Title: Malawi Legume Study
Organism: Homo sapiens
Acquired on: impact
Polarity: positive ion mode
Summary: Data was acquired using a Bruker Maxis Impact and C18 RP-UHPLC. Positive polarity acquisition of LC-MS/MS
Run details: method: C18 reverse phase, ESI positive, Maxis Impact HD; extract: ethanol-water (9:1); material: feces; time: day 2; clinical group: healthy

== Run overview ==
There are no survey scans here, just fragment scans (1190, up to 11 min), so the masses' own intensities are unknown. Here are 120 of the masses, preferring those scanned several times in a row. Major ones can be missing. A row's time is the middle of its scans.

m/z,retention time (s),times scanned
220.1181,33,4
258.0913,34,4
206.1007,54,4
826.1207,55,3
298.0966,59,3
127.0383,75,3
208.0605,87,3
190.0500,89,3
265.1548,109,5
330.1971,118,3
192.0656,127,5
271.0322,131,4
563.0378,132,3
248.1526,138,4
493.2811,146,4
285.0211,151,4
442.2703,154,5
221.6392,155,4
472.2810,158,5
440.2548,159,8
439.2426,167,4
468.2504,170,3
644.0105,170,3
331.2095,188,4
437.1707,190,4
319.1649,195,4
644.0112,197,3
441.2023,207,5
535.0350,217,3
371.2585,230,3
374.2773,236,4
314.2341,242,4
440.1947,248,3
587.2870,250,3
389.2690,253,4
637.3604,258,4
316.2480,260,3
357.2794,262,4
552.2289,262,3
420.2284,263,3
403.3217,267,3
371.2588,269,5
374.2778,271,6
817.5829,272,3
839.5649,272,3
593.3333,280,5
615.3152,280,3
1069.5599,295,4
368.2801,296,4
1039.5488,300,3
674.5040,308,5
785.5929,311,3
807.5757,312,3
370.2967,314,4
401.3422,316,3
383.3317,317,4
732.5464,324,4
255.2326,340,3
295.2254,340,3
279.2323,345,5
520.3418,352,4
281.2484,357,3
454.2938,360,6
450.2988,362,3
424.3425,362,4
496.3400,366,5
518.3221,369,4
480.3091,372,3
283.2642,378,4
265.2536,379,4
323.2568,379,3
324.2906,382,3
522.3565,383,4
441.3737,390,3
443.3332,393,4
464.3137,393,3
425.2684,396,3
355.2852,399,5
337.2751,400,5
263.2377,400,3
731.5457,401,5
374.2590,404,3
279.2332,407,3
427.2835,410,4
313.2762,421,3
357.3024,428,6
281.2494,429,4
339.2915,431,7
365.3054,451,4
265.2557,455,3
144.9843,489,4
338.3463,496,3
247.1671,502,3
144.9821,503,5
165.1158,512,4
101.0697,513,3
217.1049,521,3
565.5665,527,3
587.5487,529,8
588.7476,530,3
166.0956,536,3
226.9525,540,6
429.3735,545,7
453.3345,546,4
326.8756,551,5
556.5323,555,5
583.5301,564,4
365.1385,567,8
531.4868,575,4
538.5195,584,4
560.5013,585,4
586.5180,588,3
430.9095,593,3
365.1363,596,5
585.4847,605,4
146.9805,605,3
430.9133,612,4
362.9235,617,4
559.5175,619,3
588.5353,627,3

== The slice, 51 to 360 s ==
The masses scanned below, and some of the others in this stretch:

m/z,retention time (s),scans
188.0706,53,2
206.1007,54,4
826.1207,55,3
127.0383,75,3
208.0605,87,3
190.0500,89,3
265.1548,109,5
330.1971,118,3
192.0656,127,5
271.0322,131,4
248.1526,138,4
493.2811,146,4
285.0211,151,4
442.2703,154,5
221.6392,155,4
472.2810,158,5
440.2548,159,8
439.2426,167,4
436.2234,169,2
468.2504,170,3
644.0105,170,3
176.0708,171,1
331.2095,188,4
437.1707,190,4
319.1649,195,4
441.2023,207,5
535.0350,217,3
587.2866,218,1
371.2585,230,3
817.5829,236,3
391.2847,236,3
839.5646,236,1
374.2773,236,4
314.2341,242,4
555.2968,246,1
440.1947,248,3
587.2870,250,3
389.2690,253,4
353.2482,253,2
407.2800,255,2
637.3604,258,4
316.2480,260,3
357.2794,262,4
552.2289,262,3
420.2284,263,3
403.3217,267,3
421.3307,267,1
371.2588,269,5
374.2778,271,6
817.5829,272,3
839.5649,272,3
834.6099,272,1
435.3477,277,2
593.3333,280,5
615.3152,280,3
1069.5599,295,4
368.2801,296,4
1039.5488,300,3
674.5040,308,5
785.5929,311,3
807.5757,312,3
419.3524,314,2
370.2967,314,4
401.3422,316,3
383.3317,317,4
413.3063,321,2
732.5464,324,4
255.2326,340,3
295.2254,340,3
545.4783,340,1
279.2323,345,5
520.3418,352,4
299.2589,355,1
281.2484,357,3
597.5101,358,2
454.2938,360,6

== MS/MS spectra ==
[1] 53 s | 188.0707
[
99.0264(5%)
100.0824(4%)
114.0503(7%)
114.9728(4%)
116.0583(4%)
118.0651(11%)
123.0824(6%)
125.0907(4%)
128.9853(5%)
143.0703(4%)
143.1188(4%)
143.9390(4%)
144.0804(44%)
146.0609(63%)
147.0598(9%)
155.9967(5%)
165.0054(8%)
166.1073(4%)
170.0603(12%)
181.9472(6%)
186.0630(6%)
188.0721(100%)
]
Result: Composition C11H10NO2+; not identified further. (p = 0.99).
Assigned peaks: 118.0651 C8H8N+ (C3H2O2 lost); 144.0804 C10H10N+ (CO2 lost); 146.0609 C9H8NO+ (C2H2O lost); 170.0603 C11H8NO+ (H2O lost); 188.0721 C11H10NO2+ (precursor)

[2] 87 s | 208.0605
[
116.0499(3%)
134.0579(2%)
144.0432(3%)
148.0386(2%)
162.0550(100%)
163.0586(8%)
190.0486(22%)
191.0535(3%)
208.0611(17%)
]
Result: Likely formula C10H9NO4 ([M+H]+, ion C10H10NO4+). (p = 0.98).
Ranked candidates for C10H9NO4 [M+H]+: 2-(6-hydroxy-2-oxo-1,3-dihydroindol-3-yl)acetic acid, O=C(O)CC1C(=O)Nc2cc(O)ccc21 8%; 2-(7-hydroxy-2-oxo-1,3-dihydroindol-3-yl)acetic acid, O=C(O)CC1C(=O)Nc2c(O)cccc21 7%; 2-(5-hydroxy-2-oxo-1,3-dihydroindol-3-yl)acetic acid, O=C(O)CC1C(=O)Nc2ccc(O)cc21 (in silico) 5%; other 80%
Assigned peaks: 162.0550 C9H8NO2+ (CH2O2 lost); 190.0486 C10H8NO3+ (H2O lost); 208.0611 C10H10NO4+ (precursor)

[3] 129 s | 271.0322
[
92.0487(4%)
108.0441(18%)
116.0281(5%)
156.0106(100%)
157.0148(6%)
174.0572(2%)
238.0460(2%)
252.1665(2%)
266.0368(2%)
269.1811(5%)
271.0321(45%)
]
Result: C9H10N4O2S2, seen as [M+H]+. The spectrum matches sulfamethizole, Cc1nnc(NS(=O)(=O)c2ccc(N)cc2)s1 (MSI level 2). Regioisomers cannot be ruled out by MS2.
Assigned peaks: 92.0487 C6H6N+ (piece *c1ccc(N)cc1); 108.0441 C6H6NO+; 116.0281 C3H6N3S+; 156.0106 C6H6NO2S+ (piece *S(=O)(=O)c1ccc(N)cc1); 271.0321 C9H11N4O2S2+ (precursor)

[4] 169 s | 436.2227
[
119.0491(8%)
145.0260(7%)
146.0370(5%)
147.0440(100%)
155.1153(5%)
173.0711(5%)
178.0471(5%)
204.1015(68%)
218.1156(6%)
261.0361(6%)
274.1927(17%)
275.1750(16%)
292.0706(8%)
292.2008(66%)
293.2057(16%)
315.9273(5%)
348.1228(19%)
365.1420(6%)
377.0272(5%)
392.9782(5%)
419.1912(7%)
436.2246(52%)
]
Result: Composition C25H30N3O4+; not identified further. (p = 0.96).
Assigned peaks: 119.0491 C8H7O+; 147.0440 C9H7O2+; 173.0711 C10H9N2O+; 204.1015 C12H14NO2+; 275.1750 C16H23N2O2+; 292.0706 C16H10N3O3+; 348.1228 C21H18NO4+ (C4H12N2 lost); 436.2246 C25H30N3O4+ (precursor)

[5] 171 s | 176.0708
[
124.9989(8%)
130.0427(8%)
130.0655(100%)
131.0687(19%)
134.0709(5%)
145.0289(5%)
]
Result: Likely formula C10H9NO2 ([M+H]+, ion C10H10NO2+). (p = 0.99).
Ranked candidates for C10H9NO2 [M+H]+: Indole-3-acetic acid, O=C(O)Cc1c[nH]c2ccccc12 15%; other 85%
Assigned peaks: 130.0655 C9H8N+ (CH2O2 lost); 145.0289 C9H5O2+ (CH5N lost)

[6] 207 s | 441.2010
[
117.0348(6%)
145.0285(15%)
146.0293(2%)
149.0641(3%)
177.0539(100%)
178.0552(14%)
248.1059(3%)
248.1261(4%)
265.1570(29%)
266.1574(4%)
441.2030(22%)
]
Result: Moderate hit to Diferuloyl putrescine, c1(O)ccc(C=CC(=O)NCCCCNC(=O)C=Cc2ccc(O)c(OC)c2)cc1OC; C24H28N2O6 as [M+H]+. The formula is firmer than the structure.
Assigned peaks: 145.0285 C9H5O2+; 177.0539 C10H9O3+; 265.1570 C19H21O+; 441.2030 C24H29N2O6+ (precursor)

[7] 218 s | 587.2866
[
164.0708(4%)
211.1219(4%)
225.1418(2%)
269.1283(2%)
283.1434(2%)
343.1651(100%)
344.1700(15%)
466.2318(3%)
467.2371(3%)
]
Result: Likely formula C33H38N4O6 ([M+H]+, ion C33H39N4O6+). (p = 0.98).
Ranked candidates for C33H38N4O6 [M+H]+: C=CC1=C(C)C(Cc2[nH]c(C=C3N=C(CC4NC(=O)C(C)=C4C=C)C(C)=C3CCC(=O)O)c(CCC(=O)O)c2C)NC1=O (in silico) 13%; other 87%
Assigned peaks: 343.1651 C19H23N2O4+

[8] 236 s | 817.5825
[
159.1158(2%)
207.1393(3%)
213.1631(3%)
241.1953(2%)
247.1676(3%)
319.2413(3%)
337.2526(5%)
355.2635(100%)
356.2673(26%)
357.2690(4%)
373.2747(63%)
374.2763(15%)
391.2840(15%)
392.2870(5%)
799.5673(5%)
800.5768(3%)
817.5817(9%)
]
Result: Composition C48H81O10+; not identified further. (p = 1.00).
Assigned peaks: 337.2526 C24H33O+; 355.2635 C24H35O2+; 373.2747 C24H37O3+; 391.2840 C24H39O4+; 799.5673 C48H79O9+ (H2O lost); 817.5817 C48H81O10+ (precursor)

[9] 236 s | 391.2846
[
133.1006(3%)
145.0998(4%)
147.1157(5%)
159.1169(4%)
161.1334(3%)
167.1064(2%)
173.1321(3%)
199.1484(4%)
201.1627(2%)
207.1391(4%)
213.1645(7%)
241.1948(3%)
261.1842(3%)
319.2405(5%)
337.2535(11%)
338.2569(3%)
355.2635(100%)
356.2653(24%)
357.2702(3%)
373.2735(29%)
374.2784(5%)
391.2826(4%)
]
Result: Composition C24H39O4+; not identified further. (p = 1.00).
Assigned peaks: 147.1157 C11H15+; 207.1391 C13H19O2+; 213.1645 C16H21+; 319.2405 C24H31+; 337.2535 C24H33O+ (3 H2O lost); 355.2635 C24H35O2+ (2 H2O lost); 373.2735 C24H37O3+ (H2O lost); 391.2826 C24H39O4+ (precursor)

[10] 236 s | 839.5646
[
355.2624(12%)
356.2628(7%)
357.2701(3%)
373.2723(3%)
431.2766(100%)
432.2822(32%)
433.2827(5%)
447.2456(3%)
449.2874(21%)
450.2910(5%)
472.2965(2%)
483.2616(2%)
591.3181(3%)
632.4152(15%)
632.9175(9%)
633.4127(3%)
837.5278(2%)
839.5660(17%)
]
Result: Composition C48H80NaO10+; not identified further. (p = 1.00) Likely class: Steroids and steroid derivatives.

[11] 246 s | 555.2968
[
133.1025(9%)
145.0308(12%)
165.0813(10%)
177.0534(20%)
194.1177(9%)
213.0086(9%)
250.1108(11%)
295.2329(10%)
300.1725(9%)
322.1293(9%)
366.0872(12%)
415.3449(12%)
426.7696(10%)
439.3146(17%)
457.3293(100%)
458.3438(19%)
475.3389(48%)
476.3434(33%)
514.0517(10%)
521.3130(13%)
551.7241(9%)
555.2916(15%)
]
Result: Composition C27H48NaO8S+; not identified further. (p = 0.94). Likely class: Steroids and steroid derivatives.
Assigned peaks: 145.0308 C6H9O2S+; 457.3293 C27H46NaO4+ (H2O4S lost); 475.3389 C27H48NaO5+ (SO3 lost); 555.2916 C27H48NaO8S+ (precursor)

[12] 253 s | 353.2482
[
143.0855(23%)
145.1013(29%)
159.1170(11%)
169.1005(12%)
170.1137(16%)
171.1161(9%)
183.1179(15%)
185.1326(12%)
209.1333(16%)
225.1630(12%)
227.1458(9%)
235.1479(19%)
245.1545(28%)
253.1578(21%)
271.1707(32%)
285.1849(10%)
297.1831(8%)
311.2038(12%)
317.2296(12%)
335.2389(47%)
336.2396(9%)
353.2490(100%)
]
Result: Composition C24H33O2+; not identified further. Possibly formed in the source. (p = 1.00).
Assigned peaks: 143.0855 C11H11+; 145.1013 C11H13+; 159.1170 C12H15+; 169.1005 C13H13+; 171.1161 C13H15+; 183.1179 C14H15+; 185.1326 C14H17+; 209.1333 C16H17+; 225.1630 C17H21+; 235.1479 C18H19+; 245.1545 C16H21O2+; 253.1578 C18H21O+; 271.1707 C18H23O2+ (C6H10 lost); 285.1849 C19H25O2+ (C5H8 lost); 297.1831 C20H25O2+ (C4H8 lost); 335.2389 C24H31O+ (H2O lost); 353.2490 C24H33O2+ (precursor)

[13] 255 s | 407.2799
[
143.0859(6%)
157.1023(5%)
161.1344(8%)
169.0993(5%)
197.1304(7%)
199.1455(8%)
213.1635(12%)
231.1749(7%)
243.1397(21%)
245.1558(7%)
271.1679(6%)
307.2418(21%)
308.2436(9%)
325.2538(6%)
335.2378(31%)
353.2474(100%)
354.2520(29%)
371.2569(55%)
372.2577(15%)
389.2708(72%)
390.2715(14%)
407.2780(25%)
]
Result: Level 3: C24H38O5 | [M+H]+ | 3-alpha-7-beta-12-keto or isomer | CC(CCC(=O)O)C1CCC2C3C(O)CC4CC(O)CCC4(C)C3CC(=O)C12C.
Assigned peaks: 143.0859 C11H11+; 157.1023 C12H13+; 213.1635 C16H21+; 231.1749 C16H23O+; 307.2418 C23H31+; 325.2538 C23H33O+; 335.2378 C24H31O+; 353.2474 C24H33O2+ (3 H2O lost); 389.2708 C24H37O4+ (H2O lost); 407.2780 C24H39O5+ (precursor)

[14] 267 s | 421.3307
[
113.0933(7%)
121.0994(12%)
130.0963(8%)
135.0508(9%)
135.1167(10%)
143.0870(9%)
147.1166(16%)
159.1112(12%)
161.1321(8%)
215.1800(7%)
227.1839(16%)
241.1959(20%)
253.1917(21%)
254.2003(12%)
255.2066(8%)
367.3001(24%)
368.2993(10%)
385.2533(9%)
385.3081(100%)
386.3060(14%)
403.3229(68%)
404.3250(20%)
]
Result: Composition C26H45O4+; not identified further. (p = 1.00).
Ranked candidates for C26H44O4 [M+H]+: Obeticholic acid, CCC1C(O)C2C3CCC(C(C)CCC(=O)O)C3(C)CCC2C2(C)CCC(O)CC12 10%; CCOC(=O)CCC(C)C1CCC2C3CCC4CC(O)CCC4(C)C3CC(O)C12C 10%; COC(=O)CCC(C)C1CCC2C3C(CCC12C)C1(C)CCC(O)CC1CC3(C)O 6%; CCC1(O)CC2CC(O)CCC2(C)C2CCC3(C)C(C(C)CCC(=O)O)CCC3C21 6%; CCOC(=O)CCC(C)C1CCC2C3C(O)CC4CC(O)CCC4(C)C3CCC12C 4%; other 64%
Assigned peaks: 135.1167 C10H15+; 147.1166 C11H15+; 161.1321 C12H17+; 215.1800 C16H23+; 367.3001 C26H39O+ (3 H2O lost); 385.3081 C26H41O2+ (2 H2O lost); 403.3229 C26H43O3+ (H2O lost)

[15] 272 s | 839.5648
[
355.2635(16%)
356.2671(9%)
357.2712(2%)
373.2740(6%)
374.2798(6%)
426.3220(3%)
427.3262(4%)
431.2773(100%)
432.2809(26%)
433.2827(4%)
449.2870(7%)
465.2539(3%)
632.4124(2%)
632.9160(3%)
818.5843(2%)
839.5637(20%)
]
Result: Composition C48H80NaO10+; not identified further. (p = 1.00).
Assigned peaks: 355.2635 C24H35O2+; 373.2740 C24H37O3+; 839.5637 C48H80NaO10+ (precursor)

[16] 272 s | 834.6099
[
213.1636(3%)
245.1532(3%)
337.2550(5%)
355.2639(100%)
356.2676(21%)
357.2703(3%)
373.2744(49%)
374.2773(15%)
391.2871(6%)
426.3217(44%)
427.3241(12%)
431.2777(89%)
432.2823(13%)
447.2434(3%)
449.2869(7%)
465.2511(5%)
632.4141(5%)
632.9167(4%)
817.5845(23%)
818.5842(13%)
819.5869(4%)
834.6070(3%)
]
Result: Composition C48H84NO10+; not identified further. (p = 0.97).
Assigned peaks: 337.2550 C24H33O+; 355.2639 C24H35O2+; 373.2744 C24H37O3+; 426.3217 C24H44NO5+; 431.2777 C26H39O5+; 465.2511 C25H37O8+; 632.4141 C36H58NO8+; 817.5845 C48H81O10+ (NH3 lost); 818.5842 C48H82O10+•; 834.6070 C48H84NO10+ (precursor)

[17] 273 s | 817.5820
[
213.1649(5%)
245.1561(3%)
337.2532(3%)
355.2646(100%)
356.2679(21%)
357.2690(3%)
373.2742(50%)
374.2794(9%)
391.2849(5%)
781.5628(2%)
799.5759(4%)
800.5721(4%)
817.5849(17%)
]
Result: Composition C48H81O10+; not identified further. (p = 1.00). Likely class: Steroids and steroid derivatives.
Assigned peaks: 213.1649 C16H21+; 355.2646 C24H35O2+; 373.2742 C24H37O3+; 391.2849 C24H39O4+; 799.5759 C48H79O9+ (H2O lost); 817.5849 C48H81O10+ (precursor)

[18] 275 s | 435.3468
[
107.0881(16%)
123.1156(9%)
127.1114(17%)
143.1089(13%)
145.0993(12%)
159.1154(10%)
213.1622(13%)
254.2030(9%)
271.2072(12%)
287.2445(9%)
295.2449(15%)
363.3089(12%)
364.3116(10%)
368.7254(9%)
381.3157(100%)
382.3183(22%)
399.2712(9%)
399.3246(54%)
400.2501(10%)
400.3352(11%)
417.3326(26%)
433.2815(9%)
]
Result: Composition C27H47O4+; not identified further. (p = 0.98).
Assigned peaks: 123.1156 C9H15+; 127.1114 C8H15O+; 213.1622 C16H21+; 381.3157 C27H41O+ (3 H2O lost); 399.3246 C27H43O2+ (2 H2O lost); 400.3352 C27H44O2+•

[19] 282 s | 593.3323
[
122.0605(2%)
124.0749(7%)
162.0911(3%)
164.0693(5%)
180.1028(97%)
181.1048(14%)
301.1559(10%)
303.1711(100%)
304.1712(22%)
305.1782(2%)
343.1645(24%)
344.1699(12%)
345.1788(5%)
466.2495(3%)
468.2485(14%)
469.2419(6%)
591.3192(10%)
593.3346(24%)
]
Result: Likely formula C33H44N4O6 ([M+H]+, ion C33H45N4O6+). (p = 0.98). Likely class: Tetrapyrroles and derivatives.
Ranked candidates for C33H44N4O6 [M+H]+: Urobilinogen, CCC1=C(C)C(Cc2[nH]c(Cc3[nH]c(CC4NC(=O)C(C)=C4CC)c(C)c3CCC(=O)O)c(CCC(=O)O)c2C)NC1=O 47%; CCC1=C(C)C(Cc2[nH]c(Cc3[nH]c(CC4NC(=O)C(CC)=C4C)c(C)c3CCC(=O)O)c(CCC(=O)O)c2C)NC1=O 14%; other 39%
Assigned peaks: 124.0749 C7H10NO+; 180.1028 C10H14NO2+; 301.1559 C17H21N2O3+; 303.1711 C17H23N2O3+; 304.1712 C21H22NO+; 343.1645 C19H23N2O4+; 468.2485 C26H34N3O5+; 469.2419 C25H33N4O5+; 593.3346 C33H45N4O6+ (precursor)

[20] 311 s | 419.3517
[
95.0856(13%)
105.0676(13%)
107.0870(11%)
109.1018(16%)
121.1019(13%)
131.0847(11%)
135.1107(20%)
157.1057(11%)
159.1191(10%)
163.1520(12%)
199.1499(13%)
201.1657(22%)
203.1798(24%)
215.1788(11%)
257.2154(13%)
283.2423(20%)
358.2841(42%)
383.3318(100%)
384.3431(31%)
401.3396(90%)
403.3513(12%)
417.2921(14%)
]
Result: Composition C27H47O3+; not identified further. (p = 0.98).
Assigned peaks: 95.0856 C7H11+; 109.1018 C8H13+; 121.1019 C9H13+; 131.0847 C10H11+; 203.1798 C15H23+; 215.1788 C16H23+; 358.2841 C24H38O2+•; 383.3318 C27H43O+ (2 H2O lost); 401.3396 C27H45O2+ (H2O lost)

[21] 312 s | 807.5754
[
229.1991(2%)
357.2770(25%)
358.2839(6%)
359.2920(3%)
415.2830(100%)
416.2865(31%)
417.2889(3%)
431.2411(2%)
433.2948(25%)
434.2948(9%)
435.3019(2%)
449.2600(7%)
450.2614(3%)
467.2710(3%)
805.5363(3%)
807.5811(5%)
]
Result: Composition C48H80NaO8+; not identified further. (p = 1.00)

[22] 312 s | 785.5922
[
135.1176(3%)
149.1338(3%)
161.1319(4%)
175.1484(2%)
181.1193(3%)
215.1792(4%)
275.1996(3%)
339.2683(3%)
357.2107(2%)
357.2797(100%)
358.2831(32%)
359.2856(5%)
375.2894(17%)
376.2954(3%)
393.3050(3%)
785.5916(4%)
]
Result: Composition C48H81O8+; not identified further. (p = 1.00). Likely class: Steroids and steroid derivatives.
Assigned peaks: 161.1319 C12H17+; 357.2797 C24H37O2+; 375.2894 C24H39O3+; 785.5916 C48H81O8+ (precursor)

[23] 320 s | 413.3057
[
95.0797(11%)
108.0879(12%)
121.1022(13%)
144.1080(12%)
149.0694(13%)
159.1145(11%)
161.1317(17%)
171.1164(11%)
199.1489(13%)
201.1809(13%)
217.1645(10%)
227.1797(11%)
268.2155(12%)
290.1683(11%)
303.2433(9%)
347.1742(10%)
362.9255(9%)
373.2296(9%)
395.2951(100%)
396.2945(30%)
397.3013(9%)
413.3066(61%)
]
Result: Composition C27H41O3+; not identified further. (p = 0.99).
Assigned peaks: 121.1022 C9H13+; 161.1317 C12H17+; 171.1164 C13H15+; 199.1489 C15H19+; 227.1797 C17H23+; 395.2951 C27H39O2+ (H2O lost); 413.3066 C27H41O3+ (precursor)

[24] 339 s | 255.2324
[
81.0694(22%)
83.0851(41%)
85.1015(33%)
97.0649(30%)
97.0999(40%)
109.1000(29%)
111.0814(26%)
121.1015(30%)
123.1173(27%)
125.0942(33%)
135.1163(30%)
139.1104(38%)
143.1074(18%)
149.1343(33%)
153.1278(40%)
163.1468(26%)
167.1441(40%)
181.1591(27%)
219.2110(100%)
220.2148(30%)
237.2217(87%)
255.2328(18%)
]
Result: Composition C16H31O2+; not identified further. (p = 1.00).
Assigned peaks: 81.0694 C6H9+; 83.0851 C6H11+; 85.1015 C6H13+; 97.0649 C6H9O+; 109.1000 C8H13+; 111.0814 C7H11O+; 121.1015 C9H13+; 123.1173 C9H15+; 135.1163 C10H15+; 143.1074 C8H15O2+; 153.1278 C10H17O+; 167.1441 C11H19O+ (C5H12O lost); 181.1591 C12H21O+ (C4H10O lost); 219.2110 C16H27+ (2 H2O lost); 237.2217 C16H29O+ (H2O lost); 255.2328 C16H31O2+ (precursor)

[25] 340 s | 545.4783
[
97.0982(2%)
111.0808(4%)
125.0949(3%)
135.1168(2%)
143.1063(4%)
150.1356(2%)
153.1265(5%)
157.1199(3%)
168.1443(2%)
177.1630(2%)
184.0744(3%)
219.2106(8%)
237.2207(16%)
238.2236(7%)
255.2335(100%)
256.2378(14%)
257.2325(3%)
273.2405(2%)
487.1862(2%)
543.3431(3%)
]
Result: Composition C32H65O6+; not identified further. (p = 0.99).
Assigned peaks: 143.1063 C8H15O2+; 153.1265 C10H17O+; 219.2106 C16H27+; 237.2207 C16H29O+; 255.2335 C16H31O2+

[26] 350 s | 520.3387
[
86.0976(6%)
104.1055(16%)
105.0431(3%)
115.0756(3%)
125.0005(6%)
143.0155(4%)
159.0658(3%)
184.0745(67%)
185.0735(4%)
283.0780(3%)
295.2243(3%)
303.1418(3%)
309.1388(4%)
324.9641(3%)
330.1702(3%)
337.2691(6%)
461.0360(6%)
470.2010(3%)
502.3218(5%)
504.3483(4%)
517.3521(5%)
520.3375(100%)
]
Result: lysophosphatidylcholine; LPC 18:2; C26H50NO7P; [M+H]+. The chain is known only by its carbons and double bonds.
Assigned peaks: 115.0756 C6H11O2+; 125.0005 C2H6O4P+; 159.0658 C7H11O4+; 520.3375 C26H51NO7P+ (precursor)

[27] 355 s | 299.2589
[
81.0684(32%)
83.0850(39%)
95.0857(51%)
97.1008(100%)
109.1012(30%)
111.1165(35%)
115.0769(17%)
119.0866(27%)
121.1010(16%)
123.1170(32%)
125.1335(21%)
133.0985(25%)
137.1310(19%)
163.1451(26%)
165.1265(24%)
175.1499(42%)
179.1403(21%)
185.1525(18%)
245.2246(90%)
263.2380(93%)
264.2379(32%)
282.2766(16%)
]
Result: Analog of FA 18:2; mass difference +18.0106, +H2O. That gives C18H35O3+. Suggests water added: a hydrated form, or a less dehydrated ion of the same compound. The link is tentative.
Assigned peaks: 83.0850 C6H11+; 95.0857 C7H11+; 97.1008 C7H13+; 109.1012 C8H13+; 111.1165 C8H15+; 119.0866 C9H11+; 121.1010 C9H13+; 123.1170 C9H15+; 125.1335 C9H17+; 185.1525 C11H21O2+; 245.2246 C18H29+ (3 H2O lost); 263.2380 C18H31O+ (2 H2O lost)

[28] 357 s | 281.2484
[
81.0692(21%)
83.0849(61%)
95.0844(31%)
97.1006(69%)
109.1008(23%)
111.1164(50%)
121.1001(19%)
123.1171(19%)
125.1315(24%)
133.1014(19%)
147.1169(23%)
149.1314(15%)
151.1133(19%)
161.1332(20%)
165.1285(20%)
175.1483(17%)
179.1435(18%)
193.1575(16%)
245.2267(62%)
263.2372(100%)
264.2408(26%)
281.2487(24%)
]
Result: Composition C18H33O2+; not identified further. (p = 1.00).
Assigned peaks: 81.0692 C6H9+; 83.0849 C6H11+; 95.0844 C7H11+; 97.1006 C7H13+; 109.1008 C8H13+; 111.1164 C8H15+; 121.1001 C9H13+; 123.1171 C9H15+; 125.1315 C9H17+; 133.1014 C10H13+; 147.1169 C11H15+; 149.1314 C11H17+; 165.1285 C11H17O+; 179.1435 C12H19O+; 193.1575 C13H21O+ (C5H12O lost); 245.2267 C18H29+ (2 H2O lost); 263.2372 C18H31O+ (H2O lost); 281.2487 C18H33O2+ (precursor)

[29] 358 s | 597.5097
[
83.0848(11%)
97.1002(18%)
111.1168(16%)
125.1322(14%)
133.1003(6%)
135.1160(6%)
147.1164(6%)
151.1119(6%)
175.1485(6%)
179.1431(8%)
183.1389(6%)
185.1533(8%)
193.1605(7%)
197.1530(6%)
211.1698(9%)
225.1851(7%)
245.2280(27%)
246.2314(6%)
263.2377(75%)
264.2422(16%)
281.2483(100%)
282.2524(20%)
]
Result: Composition C36H69O6+; not identified further. (p = 0.99).
Assigned peaks: 83.0848 C6H11+; 97.1002 C7H13+; 111.1168 C8H15+; 125.1322 C9H17+; 133.1003 C10H13+; 135.1160 C10H15+; 147.1164 C11H15+; 151.1119 C10H15O+; 175.1485 C13H19+; 179.1431 C12H19O+; 183.1389 C11H19O2+; 185.1533 C11H21O2+; 197.1530 C12H21O2+; 211.1698 C13H23O2+; 225.1851 C14H25O2+; 245.2280 C18H29+; 263.2377 C18H31O+; 281.2483 C18H33O2+

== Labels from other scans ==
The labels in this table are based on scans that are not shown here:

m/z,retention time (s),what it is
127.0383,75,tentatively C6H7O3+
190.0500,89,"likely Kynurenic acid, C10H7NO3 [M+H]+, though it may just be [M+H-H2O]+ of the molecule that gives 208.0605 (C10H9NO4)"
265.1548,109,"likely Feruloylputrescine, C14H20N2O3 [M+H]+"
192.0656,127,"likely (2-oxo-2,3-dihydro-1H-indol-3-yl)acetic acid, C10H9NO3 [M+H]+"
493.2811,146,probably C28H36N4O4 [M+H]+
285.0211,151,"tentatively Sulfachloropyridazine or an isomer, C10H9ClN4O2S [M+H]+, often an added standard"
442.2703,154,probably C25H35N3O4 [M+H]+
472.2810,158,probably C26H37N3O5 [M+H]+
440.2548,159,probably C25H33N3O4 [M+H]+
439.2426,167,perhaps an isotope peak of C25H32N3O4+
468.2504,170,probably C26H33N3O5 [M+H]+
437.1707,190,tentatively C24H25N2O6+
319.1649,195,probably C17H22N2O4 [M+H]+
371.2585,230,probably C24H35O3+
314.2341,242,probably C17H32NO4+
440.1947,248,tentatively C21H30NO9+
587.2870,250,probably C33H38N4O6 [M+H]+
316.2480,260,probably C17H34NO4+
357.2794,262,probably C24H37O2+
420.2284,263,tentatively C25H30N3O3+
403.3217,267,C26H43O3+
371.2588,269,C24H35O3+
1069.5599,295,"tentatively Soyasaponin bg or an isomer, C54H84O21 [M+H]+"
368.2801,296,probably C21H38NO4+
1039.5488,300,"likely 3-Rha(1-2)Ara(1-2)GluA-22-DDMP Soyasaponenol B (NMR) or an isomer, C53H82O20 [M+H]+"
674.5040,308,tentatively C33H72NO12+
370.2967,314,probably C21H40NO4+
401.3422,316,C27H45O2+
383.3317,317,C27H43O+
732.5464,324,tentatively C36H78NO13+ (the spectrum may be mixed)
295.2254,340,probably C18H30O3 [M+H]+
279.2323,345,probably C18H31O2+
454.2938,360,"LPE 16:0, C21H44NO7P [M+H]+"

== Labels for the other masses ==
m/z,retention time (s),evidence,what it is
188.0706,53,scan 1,C11H10NO2+
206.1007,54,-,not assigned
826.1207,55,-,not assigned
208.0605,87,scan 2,probably C10H9NO4 [M+H]+
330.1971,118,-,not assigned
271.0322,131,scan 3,"putatively sulfamethizole, C9H10N4O2S2 [M+H]+, often an added standard"
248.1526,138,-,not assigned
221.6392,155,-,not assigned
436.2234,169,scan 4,C25H30N3O4+
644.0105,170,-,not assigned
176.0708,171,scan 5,probably C10H9NO2 [M+H]+
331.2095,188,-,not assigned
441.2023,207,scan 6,"tentatively Diferuloyl putrescine or an isomer, C24H28N2O6 [M+H]+"
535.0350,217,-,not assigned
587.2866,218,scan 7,probably C33H38N4O6 [M+H]+
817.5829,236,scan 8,C48H81O10+
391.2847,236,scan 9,C24H39O4+
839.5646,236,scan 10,C48H80NaO10+
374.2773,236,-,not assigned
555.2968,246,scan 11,C27H48NaO8S+
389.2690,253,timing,probably [M+H-H2O]+ of the molecule that gives 407.2800 (tentatively 3-alpha-7-beta-12-keto or an isomer)
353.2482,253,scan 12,C24H33O2+
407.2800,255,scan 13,"tentatively 3-alpha-7-beta-12-keto or an isomer, C24H38O5 [M+H]+"
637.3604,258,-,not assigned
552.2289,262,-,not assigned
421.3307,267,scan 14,C26H45O4+
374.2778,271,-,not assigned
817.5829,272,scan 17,C48H81O10+
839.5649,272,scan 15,C48H80NaO10+
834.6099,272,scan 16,C48H84NO10+
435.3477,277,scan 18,C27H47O4+
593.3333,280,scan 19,probably C33H44N4O6 [M+H]+
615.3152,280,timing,probably [M+Na]+ of the molecule that gives 593.3333 (C33H44N4O6)
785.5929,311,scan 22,C48H81O8+
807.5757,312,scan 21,C48H80NaO8+
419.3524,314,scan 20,C27H47O3+
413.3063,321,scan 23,C27H41O3+
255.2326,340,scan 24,C16H31O2+
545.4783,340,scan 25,C32H65O6+
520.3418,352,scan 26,"LPC 18:2, C26H50NO7P [M+H]+"
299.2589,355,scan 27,C18H35O3+
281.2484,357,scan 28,C18H33O2+
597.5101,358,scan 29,C36H69O6+

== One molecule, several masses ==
- At 255 s, 2 masses probably come from one molecule, tentatively 3-alpha-7-beta-12-keto or an isomer (C24H38O5): 407.2800 [M+H]+ and 389.2690 [M+H-H2O]+.
- At 280 s, 2 masses probably come from one molecule, C33H44N4O6: 593.3333 [M+H]+ and 615.3152 [M+Na]+.